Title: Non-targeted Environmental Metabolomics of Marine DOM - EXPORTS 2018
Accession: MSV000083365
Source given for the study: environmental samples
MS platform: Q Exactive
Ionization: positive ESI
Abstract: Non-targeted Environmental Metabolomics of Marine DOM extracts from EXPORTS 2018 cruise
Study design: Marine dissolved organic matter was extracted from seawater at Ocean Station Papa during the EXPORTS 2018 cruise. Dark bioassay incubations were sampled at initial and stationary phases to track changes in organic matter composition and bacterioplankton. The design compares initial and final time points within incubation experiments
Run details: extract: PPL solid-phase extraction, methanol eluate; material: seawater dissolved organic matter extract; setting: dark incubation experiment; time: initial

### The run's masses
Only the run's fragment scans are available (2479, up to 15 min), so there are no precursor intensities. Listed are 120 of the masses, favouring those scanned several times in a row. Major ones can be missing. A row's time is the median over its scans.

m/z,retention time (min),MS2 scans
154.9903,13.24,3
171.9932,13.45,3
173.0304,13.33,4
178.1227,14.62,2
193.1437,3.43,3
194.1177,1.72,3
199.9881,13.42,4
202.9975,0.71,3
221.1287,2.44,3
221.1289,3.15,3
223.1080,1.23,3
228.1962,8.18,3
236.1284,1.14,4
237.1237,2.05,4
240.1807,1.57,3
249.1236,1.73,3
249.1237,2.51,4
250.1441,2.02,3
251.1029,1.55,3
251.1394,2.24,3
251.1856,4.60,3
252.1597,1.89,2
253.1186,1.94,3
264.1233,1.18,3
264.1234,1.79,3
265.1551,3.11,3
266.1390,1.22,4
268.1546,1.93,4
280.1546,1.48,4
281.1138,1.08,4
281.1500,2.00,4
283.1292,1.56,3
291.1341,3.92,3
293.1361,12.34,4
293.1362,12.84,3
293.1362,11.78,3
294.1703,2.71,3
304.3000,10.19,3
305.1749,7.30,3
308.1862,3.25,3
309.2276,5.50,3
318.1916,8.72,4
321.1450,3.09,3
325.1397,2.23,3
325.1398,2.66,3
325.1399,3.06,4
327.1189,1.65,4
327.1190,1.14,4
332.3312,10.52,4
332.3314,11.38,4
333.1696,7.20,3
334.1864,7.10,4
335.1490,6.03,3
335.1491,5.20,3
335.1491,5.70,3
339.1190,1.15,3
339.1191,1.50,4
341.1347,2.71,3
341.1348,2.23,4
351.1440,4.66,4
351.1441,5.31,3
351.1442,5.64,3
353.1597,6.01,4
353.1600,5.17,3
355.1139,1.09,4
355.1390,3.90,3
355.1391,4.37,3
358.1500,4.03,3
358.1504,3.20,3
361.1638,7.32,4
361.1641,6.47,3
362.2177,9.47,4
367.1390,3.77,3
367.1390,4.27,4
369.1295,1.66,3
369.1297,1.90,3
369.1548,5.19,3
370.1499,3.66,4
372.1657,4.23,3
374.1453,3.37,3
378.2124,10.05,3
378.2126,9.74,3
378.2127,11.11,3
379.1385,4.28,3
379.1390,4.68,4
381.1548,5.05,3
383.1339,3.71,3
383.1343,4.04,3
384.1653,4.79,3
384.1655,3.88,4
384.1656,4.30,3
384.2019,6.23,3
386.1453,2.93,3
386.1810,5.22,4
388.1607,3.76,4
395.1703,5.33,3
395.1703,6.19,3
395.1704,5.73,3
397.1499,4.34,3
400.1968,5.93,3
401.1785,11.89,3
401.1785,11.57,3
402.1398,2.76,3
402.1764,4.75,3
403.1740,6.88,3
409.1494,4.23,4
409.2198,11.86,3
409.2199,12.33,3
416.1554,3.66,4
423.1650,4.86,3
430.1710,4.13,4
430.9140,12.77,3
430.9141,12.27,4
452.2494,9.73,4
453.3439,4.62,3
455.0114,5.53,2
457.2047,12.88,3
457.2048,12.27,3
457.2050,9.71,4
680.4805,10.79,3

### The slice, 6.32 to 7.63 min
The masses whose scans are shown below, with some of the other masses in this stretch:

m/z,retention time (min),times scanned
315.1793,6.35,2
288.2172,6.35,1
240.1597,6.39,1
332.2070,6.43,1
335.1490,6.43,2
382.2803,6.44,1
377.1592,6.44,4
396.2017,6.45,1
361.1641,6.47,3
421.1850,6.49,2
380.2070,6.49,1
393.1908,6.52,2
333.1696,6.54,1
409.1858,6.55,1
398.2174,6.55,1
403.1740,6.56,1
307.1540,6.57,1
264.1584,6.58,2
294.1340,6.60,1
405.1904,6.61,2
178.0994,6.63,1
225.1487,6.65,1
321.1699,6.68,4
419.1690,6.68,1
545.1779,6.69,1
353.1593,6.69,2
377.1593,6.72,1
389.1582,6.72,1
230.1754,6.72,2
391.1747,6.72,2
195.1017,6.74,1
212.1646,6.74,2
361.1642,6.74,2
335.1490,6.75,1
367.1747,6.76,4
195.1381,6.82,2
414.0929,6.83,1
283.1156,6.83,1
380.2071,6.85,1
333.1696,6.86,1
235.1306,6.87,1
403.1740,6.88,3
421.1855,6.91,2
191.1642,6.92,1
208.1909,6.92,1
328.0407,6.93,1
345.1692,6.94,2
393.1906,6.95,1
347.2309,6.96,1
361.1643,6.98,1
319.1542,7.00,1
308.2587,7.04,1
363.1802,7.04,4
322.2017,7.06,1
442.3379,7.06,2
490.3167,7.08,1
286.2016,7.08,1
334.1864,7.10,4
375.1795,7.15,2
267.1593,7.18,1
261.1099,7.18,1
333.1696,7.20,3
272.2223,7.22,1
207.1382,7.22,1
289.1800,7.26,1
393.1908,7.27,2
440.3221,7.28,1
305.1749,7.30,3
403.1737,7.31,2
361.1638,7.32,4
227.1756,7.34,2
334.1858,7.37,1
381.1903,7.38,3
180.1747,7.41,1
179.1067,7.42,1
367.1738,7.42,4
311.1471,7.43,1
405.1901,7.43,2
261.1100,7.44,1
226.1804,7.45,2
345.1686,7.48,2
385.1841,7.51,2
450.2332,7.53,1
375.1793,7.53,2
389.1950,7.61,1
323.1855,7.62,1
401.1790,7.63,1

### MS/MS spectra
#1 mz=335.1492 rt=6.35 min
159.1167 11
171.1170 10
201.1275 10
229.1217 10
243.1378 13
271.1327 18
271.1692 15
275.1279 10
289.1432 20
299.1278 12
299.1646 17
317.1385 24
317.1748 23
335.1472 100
Mass differences fit H2O to 317.1385, 2 H2O to 299.1278, CH2O2 to 289.1432, CH2O2 + H2O to 271.1327. Fragment formulas: 317.1385 C18H21O5+, 289.1432 C17H21O4+, 271.1327 C17H19O3+. Ion C18H23O6+, likely [M+H]+ of C18H22O6; structure open. (p = 0.74)

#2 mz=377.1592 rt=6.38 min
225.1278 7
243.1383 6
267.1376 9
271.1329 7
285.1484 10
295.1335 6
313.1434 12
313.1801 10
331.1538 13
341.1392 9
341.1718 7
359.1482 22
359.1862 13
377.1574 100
Mass differences fit H2O to 359.1482, 2 H2O to 341.1392, CH2O2 to 331.1538, CH2O2 + H2O to 313.1434. Formula: undetermined. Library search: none.

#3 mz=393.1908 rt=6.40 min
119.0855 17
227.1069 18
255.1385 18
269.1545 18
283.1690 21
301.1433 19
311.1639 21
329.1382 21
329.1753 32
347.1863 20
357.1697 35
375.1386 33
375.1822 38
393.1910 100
Mass differences fit 2 H2O to 357.1697, CH2O2 to 347.1863, CH2O2 + H2O to 329.1753. Peaks explained: 357.1697 C21H25O5+, 347.1863 C20H27O5+, 329.1753 C20H25O4+, 329.1382 C19H21O5+, 311.1639 C20H23O3+, 283.1690 C19H23O2+. Ion C21H29O7+, likely [M+H]+ of C21H28O7; structure open. (p = 0.85)

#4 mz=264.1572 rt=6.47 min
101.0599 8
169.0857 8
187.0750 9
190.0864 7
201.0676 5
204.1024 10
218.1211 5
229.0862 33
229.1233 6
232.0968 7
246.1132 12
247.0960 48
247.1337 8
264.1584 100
Composition C13H23NNaO3+; not identified further. Another ion of the same compound would help confirm this.

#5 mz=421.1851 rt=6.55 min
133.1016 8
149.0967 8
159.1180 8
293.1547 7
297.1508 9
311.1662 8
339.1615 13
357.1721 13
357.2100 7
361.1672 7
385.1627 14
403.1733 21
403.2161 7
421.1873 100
Composition C22H29O8+; not identified further. This scan alone may not settle the call.

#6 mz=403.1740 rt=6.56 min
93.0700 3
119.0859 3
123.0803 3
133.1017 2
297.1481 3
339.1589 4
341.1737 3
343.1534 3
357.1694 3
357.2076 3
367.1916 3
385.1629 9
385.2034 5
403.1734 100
Mass differences fit H2O to 385.1629, CH2O2 to 357.1694, C2H4O2 to 343.1534, CH2O2 + H2O to 339.1589. Composition C22H27O7+; not identified further. This scan alone may not settle the call. (p = 0.93)

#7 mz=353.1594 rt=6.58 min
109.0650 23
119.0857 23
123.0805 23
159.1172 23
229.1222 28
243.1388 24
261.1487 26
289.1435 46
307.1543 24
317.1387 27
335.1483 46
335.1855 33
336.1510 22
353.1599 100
Mass differences fit H2O to 335.1483, 2 H2O to 317.1387, CH2O2 to 307.1543, CH2O2 + H2O to 289.1435. Ion C18H25O7+, likely [M+H]+ of C18H24O7; structure open. (p = 0.86)

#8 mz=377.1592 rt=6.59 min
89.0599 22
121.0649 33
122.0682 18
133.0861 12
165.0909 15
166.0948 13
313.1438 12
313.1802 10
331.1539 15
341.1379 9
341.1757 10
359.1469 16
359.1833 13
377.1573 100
Mass differences fit 2 H2O to 341.1379, CH2O2 to 331.1539, CH2O2 + H2O to 313.1438. By mass alone: 133.0861 C6H13O3+, 121.0649 C8H9O+, 89.0599 C4H9O2+. Possible markers: 133.0861 (polyethylene glycol unit), 89.0599 (polyethylene glycol unit). Formula: undetermined. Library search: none.

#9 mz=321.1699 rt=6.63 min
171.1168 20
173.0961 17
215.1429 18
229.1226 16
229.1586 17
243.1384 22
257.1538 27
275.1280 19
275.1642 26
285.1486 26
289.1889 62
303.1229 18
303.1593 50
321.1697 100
Mass differences fit H2O to 303.1593, 2 H2O to 285.1486, CH2O2 to 275.1642, CH2O2 + H2O to 257.1538. Ion C18H25O5+, likely [M+H]+ of C18H24O5; structure open. (p = 0.83)

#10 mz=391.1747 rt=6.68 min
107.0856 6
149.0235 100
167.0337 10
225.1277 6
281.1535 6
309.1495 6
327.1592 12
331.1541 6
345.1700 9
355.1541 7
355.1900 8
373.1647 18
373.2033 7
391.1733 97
Mass differences fit H2O to 373.1647, CH2O2 + H2O to 327.1592. Ion C21H27O7+, likely [M+H]+ of C21H26O7; structure open. (p = 0.81)

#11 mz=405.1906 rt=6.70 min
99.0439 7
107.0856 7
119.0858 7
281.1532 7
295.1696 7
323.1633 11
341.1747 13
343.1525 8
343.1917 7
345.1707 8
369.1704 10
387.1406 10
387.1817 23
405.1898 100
Mass differences fit 2 H2O to 369.1704, C2H4O2 to 345.1707, CH2O2 + H2O to 341.1747. Ion C22H29O7+, likely [M+H]+ of C22H28O7; structure open. (p = 0.71)

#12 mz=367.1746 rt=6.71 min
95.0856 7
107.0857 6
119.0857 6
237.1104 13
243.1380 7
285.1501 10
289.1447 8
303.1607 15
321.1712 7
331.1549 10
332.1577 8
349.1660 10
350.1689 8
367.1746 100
Peaks explained: 349.1660 C19H25O6+, 331.1549 C19H23O5+, 243.1380 C16H19O2+. Ion C19H27O7+, likely [M+H]+ of C19H26O7; structure open. (p = 0.91)

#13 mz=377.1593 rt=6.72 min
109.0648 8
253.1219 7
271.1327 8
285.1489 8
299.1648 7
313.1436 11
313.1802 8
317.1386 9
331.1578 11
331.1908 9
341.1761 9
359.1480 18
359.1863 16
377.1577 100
Mass differences fit H2O to 359.1480, C2H4O2 to 317.1386, CH2O2 + H2O to 313.1436. Assigned ions: 317.1386 C18H21O5+, 313.1436 C19H21O4+, 285.1489 C18H21O3+, 271.1327 C17H19O3+, 253.1219 C17H17O2+, 109.0648 C7H9O+. Ion C20H25O7+, likely [M+H]+ of C20H24O7; structure open. (p = 0.86)

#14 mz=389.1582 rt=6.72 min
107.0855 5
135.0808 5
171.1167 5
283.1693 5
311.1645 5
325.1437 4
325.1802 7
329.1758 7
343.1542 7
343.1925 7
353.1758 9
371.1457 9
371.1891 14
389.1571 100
Tentative composition C19H26NaO7+. (p = 0.74)

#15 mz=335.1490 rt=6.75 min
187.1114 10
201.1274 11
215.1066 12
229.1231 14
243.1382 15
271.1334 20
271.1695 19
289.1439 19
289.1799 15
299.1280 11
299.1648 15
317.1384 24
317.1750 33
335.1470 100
Appears at about the same time as scan 7, and the two masses fit one molecule, C18H24O7, as [M+H]+ there and [M+H-H2O]+ here. Going by this scan only: Mass differences fit H2O to 317.1384, 2 H2O to 299.1280, CH2O2 to 289.1439, CH2O2 + H2O to 271.1334. Formula: undetermined. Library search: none.

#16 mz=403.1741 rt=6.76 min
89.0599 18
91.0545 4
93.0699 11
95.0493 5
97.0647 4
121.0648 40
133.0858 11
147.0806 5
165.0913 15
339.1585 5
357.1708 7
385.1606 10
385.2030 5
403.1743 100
Mass differences fit CH2O2 + H2O to 339.1585. Tentative composition C22H27O7+. This scan alone may not settle the call. (p = 0.75)

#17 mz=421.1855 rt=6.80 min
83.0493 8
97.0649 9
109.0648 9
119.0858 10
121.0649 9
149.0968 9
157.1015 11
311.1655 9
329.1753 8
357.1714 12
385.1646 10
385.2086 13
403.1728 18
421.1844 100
Mass differences fit 2 H2O to 385.1646. Tentative composition C22H29O8+. (p = 0.81)

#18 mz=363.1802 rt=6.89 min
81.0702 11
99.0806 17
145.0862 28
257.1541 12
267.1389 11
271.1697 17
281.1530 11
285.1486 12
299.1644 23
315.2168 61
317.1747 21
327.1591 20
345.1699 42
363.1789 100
Mass differences fit H2O to 345.1699, 2 H2O to 327.1591, CH2O2 to 317.1747, CH2O2 + H2O to 299.1644. Ion C20H27O6+, likely [M+H]+ of C20H26O6; structure open. (p = 0.84)

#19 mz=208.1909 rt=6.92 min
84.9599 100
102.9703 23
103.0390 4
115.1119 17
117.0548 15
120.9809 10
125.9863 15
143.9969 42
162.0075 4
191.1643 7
Tentative composition C10H26NO3+. Another ion of the same compound would help confirm this. Some main peaks are unassigned, so the spectrum may be mixed.

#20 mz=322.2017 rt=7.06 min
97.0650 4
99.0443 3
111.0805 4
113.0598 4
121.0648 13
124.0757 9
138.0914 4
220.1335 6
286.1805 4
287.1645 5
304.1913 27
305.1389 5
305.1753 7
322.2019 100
Assigned product ions: 304.1913 C18H26NO3+, 124.0757 C7H10NO+, 121.0648 C8H9O+. Composition C18H28NO4+; not identified further. (p = 1.00)

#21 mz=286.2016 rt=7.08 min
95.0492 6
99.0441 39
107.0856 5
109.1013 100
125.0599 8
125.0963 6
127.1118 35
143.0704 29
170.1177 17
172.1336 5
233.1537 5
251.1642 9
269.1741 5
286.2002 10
Composition C15H28NO4+; not identified further. (p = 1.00)

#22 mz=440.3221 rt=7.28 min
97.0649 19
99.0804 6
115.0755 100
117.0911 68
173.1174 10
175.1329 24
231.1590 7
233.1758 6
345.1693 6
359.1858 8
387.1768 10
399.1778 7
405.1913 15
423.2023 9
Ion C21H46NO8+, likely [M+NH4]+ of C21H42O8; structure open. (p = 0.94) Likely class: Organooxygen compounds.

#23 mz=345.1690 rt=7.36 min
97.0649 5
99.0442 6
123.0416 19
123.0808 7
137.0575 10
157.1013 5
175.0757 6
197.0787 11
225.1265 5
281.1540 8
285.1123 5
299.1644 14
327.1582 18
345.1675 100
Mass differences fit H2O to 327.1582, CH2O2 to 299.1644, CH2O2 + H2O to 281.1540. By mass alone: 157.1013 C12H13+, 99.0442 C5H7O2+, 97.0649 C6H9O+. Formula: undetermined. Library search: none.

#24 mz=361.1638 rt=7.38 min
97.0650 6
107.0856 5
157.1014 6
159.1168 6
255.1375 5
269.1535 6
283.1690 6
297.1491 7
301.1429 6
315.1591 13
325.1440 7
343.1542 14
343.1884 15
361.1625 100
Mass differences fit H2O to 343.1542, CH2O2 to 315.1591, C2H4O2 to 301.1429. By mass alone: 159.1168 C12H15+, 157.1014 C12H13+, 107.0856 C8H11+, 97.0650 C6H9O+. Formula: undetermined. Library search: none.

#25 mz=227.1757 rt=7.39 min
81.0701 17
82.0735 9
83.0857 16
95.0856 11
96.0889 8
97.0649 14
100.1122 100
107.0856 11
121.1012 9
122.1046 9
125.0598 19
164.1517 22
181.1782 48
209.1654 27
Mass differences fit H2O to 209.1654. By mass alone: 125.0598 C7H9O2+, 100.1122 C6H14N+, 97.0649 C6H9O+, 83.0857 C6H11+, 81.0701 C6H9+. Formula: undetermined. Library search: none.

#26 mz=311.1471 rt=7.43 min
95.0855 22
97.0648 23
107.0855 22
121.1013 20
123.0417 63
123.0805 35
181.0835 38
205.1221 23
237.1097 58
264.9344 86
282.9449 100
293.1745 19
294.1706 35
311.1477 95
Tentative composition C14H24NaO6+. This scan alone may not settle the call. (p = 0.88)

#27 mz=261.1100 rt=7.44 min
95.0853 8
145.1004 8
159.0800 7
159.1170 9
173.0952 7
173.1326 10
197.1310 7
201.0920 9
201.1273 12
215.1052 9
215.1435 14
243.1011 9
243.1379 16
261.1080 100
Mass differences fit CH2O2 to 215.1052. By mass alone: 159.1170 C12H15+, 95.0853 C7H11+. Formula: undetermined. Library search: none.

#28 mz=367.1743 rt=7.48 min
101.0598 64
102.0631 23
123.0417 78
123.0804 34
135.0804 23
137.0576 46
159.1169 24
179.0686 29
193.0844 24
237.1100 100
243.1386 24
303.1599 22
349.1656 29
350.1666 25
By mass alone: 159.1169 C12H15+, 135.0804 C9H11O+, 101.0598 C5H9O2+. Formula: undetermined. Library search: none.

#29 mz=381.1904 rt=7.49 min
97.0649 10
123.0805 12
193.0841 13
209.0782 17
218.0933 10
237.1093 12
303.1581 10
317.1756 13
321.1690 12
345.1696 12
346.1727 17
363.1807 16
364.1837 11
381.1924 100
Mass differences fit H2O to 363.1807, 2 H2O to 345.1696, C2H4O2 to 321.1690, CH2O2 + H2O to 317.1756. Tentative composition C20H29O7+. This scan alone may not settle the call. (p = 0.85)

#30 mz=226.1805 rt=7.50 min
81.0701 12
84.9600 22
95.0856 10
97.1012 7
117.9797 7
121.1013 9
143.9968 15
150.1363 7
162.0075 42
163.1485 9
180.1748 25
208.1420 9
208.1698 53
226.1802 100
Mass differences fit H2O to 208.1698, CH2O2 to 180.1748. Composition C13H24NO2+; not identified further. This scan alone may not settle the call. (p = 0.97)

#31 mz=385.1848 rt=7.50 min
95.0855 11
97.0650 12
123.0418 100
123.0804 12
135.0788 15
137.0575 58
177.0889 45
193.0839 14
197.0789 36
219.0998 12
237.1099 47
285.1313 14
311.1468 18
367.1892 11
Tentative composition C19H29O8+. Another ion of the same compound would help confirm this.

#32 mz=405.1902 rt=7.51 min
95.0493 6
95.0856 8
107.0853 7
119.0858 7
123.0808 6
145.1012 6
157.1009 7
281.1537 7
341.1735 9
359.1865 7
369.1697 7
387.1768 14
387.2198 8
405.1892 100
Mass differences fit 2 H2O to 369.1697, CH2O2 + H2O to 341.1735. Ion C22H29O7+, likely [M+H]+ of C22H28O7; structure open. (p = 0.77) Likely class: Prenol lipids. This scan alone may not settle the call.

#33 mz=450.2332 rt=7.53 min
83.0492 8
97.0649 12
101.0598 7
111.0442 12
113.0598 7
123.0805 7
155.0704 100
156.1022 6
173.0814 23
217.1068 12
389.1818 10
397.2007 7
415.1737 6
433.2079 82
Composition C20H36NO10+; not identified further. (p = 0.99) Likely class: Carboxylic acids and derivatives.

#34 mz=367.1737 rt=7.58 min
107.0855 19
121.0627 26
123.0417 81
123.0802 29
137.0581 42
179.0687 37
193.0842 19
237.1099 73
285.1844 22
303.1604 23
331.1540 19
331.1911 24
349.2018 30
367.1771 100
By mass alone: 107.0855 C8H11+. Formula: undetermined. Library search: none.

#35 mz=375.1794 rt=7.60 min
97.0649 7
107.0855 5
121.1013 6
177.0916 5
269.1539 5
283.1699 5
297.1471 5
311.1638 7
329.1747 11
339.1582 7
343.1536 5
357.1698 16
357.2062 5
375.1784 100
Mass differences fit H2O to 357.1698, 2 H2O to 339.1582, CH2O2 to 329.1747, CH2O2 + H2O to 311.1638. Composition C21H27O6+; not identified further. This scan alone may not settle the call. (p = 0.93)

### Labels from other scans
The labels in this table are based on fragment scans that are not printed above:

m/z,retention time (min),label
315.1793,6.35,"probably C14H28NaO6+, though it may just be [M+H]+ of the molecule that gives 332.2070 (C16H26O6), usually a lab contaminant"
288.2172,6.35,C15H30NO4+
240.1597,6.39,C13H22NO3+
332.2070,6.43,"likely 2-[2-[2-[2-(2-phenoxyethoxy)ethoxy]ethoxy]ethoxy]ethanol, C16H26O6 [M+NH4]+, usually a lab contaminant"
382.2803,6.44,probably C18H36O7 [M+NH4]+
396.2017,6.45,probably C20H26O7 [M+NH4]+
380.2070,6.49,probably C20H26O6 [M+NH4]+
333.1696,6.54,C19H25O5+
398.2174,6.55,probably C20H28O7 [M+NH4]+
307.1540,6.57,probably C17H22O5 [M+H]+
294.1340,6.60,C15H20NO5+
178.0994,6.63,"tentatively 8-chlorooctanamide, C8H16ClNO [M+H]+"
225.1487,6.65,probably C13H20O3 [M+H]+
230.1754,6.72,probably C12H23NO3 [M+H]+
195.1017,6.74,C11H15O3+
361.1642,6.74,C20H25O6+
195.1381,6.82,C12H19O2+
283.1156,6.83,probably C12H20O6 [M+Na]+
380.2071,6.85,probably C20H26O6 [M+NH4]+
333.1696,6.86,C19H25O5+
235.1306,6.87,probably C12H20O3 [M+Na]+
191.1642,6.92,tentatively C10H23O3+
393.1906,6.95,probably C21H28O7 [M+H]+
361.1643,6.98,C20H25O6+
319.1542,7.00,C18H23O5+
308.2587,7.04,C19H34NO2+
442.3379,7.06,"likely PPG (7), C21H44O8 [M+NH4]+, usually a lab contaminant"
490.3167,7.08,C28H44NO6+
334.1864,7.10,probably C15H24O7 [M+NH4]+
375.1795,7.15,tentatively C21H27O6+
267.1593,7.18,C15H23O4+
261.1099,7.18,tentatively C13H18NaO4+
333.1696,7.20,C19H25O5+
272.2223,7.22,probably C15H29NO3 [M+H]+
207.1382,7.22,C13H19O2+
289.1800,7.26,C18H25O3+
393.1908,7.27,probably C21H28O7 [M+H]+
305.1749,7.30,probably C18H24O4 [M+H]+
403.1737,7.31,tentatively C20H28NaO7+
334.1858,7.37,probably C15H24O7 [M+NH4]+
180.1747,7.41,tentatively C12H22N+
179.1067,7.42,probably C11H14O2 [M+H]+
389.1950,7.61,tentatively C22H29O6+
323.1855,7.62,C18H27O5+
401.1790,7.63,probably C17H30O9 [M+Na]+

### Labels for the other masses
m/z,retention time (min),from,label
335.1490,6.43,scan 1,probably C18H22O6 [M+H]+
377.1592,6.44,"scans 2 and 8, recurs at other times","no label (perhaps background, or a peak's tail)"
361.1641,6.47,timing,probably [M+H-H2O]+ of the molecule that gives 396.2017 (C20H26O7)
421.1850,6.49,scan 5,probably C22H29O8+
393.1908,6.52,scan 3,probably C21H28O7 [M+H]+
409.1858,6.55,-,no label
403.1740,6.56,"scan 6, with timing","probably C22H27O7+, though it may just be [M+Na]+ of the molecule that gives 398.2174 (C20H28O7)"
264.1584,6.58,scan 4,probably C13H23NNaO3+
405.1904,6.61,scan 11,probably C22H28O7 [M+H]+
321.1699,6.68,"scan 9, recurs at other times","probably C18H24O5 [M+H]+ (perhaps background, or a peak's tail)"
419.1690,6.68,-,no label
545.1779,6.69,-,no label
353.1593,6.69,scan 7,probably C18H24O7 [M+H]+
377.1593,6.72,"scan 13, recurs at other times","probably C20H24O7 [M+H]+ (perhaps background, or a peak's tail)"
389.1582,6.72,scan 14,tentatively C19H26NaO7+
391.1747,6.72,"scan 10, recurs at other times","probably C21H26O7 [M+H]+ (perhaps background, or a peak's tail)"
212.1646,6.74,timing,probably [M+H-H2O]+ of the molecule that gives 230.1754 (C12H23NO3)
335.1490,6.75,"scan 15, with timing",probably [M+H-H2O]+ of the molecule that gives 353.1593 (C18H24O7)
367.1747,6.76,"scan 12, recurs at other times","probably C19H26O7 [M+H]+ (perhaps background, or a peak's tail)"
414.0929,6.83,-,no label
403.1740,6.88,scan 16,tentatively C22H27O7+
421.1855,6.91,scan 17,tentatively C22H29O8+
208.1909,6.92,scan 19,tentatively C10H26NO3+ (the spectrum may be mixed)
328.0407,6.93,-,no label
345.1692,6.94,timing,probably [M+H-H2O]+ of the molecule that gives 380.2071 (C20H26O6)
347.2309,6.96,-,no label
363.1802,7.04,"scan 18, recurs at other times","probably C20H26O6 [M+H]+ (perhaps background, or a peak's tail)"
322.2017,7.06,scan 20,C18H28NO4+
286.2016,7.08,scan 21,C15H28NO4+
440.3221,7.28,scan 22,probably C21H42O8 [M+NH4]+
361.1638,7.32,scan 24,no label
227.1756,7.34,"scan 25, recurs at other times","no label (perhaps background, or a peak's tail)"
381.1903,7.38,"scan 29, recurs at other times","tentatively C20H29O7+ (perhaps background, or a peak's tail)"
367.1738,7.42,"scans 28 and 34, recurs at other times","no label (perhaps background, or a peak's tail)"
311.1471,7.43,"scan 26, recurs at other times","tentatively C14H24NaO6+ (perhaps background, or a peak's tail)"
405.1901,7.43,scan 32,probably C22H28O7 [M+H]+
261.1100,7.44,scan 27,no label
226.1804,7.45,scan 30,probably C13H24NO2+
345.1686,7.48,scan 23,no label
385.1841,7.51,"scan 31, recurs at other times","tentatively C19H29O8+ (perhaps background, or a peak's tail)"
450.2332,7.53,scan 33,C20H36NO10+
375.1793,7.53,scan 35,probably C21H27O6+

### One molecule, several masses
- At 6.45 min, 2 masses probably come from one molecule, C20H26O7: 396.2017 [M+NH4]+ and 361.1641 [M+H-H2O]+.
- At 6.69 min, 2 masses probably come from one molecule, C18H24O7: 353.1593 [M+H]+ and 335.1490 [M+H-H2O]+.
- At 6.72 min, 2 masses probably come from one molecule, C12H23NO3: 230.1754 [M+H]+ and 212.1646 [M+H-H2O]+.
- At 6.85 min, 2 masses probably come from one molecule, C20H26O6: 380.2071 [M+NH4]+ and 345.1692 [M+H-H2O]+.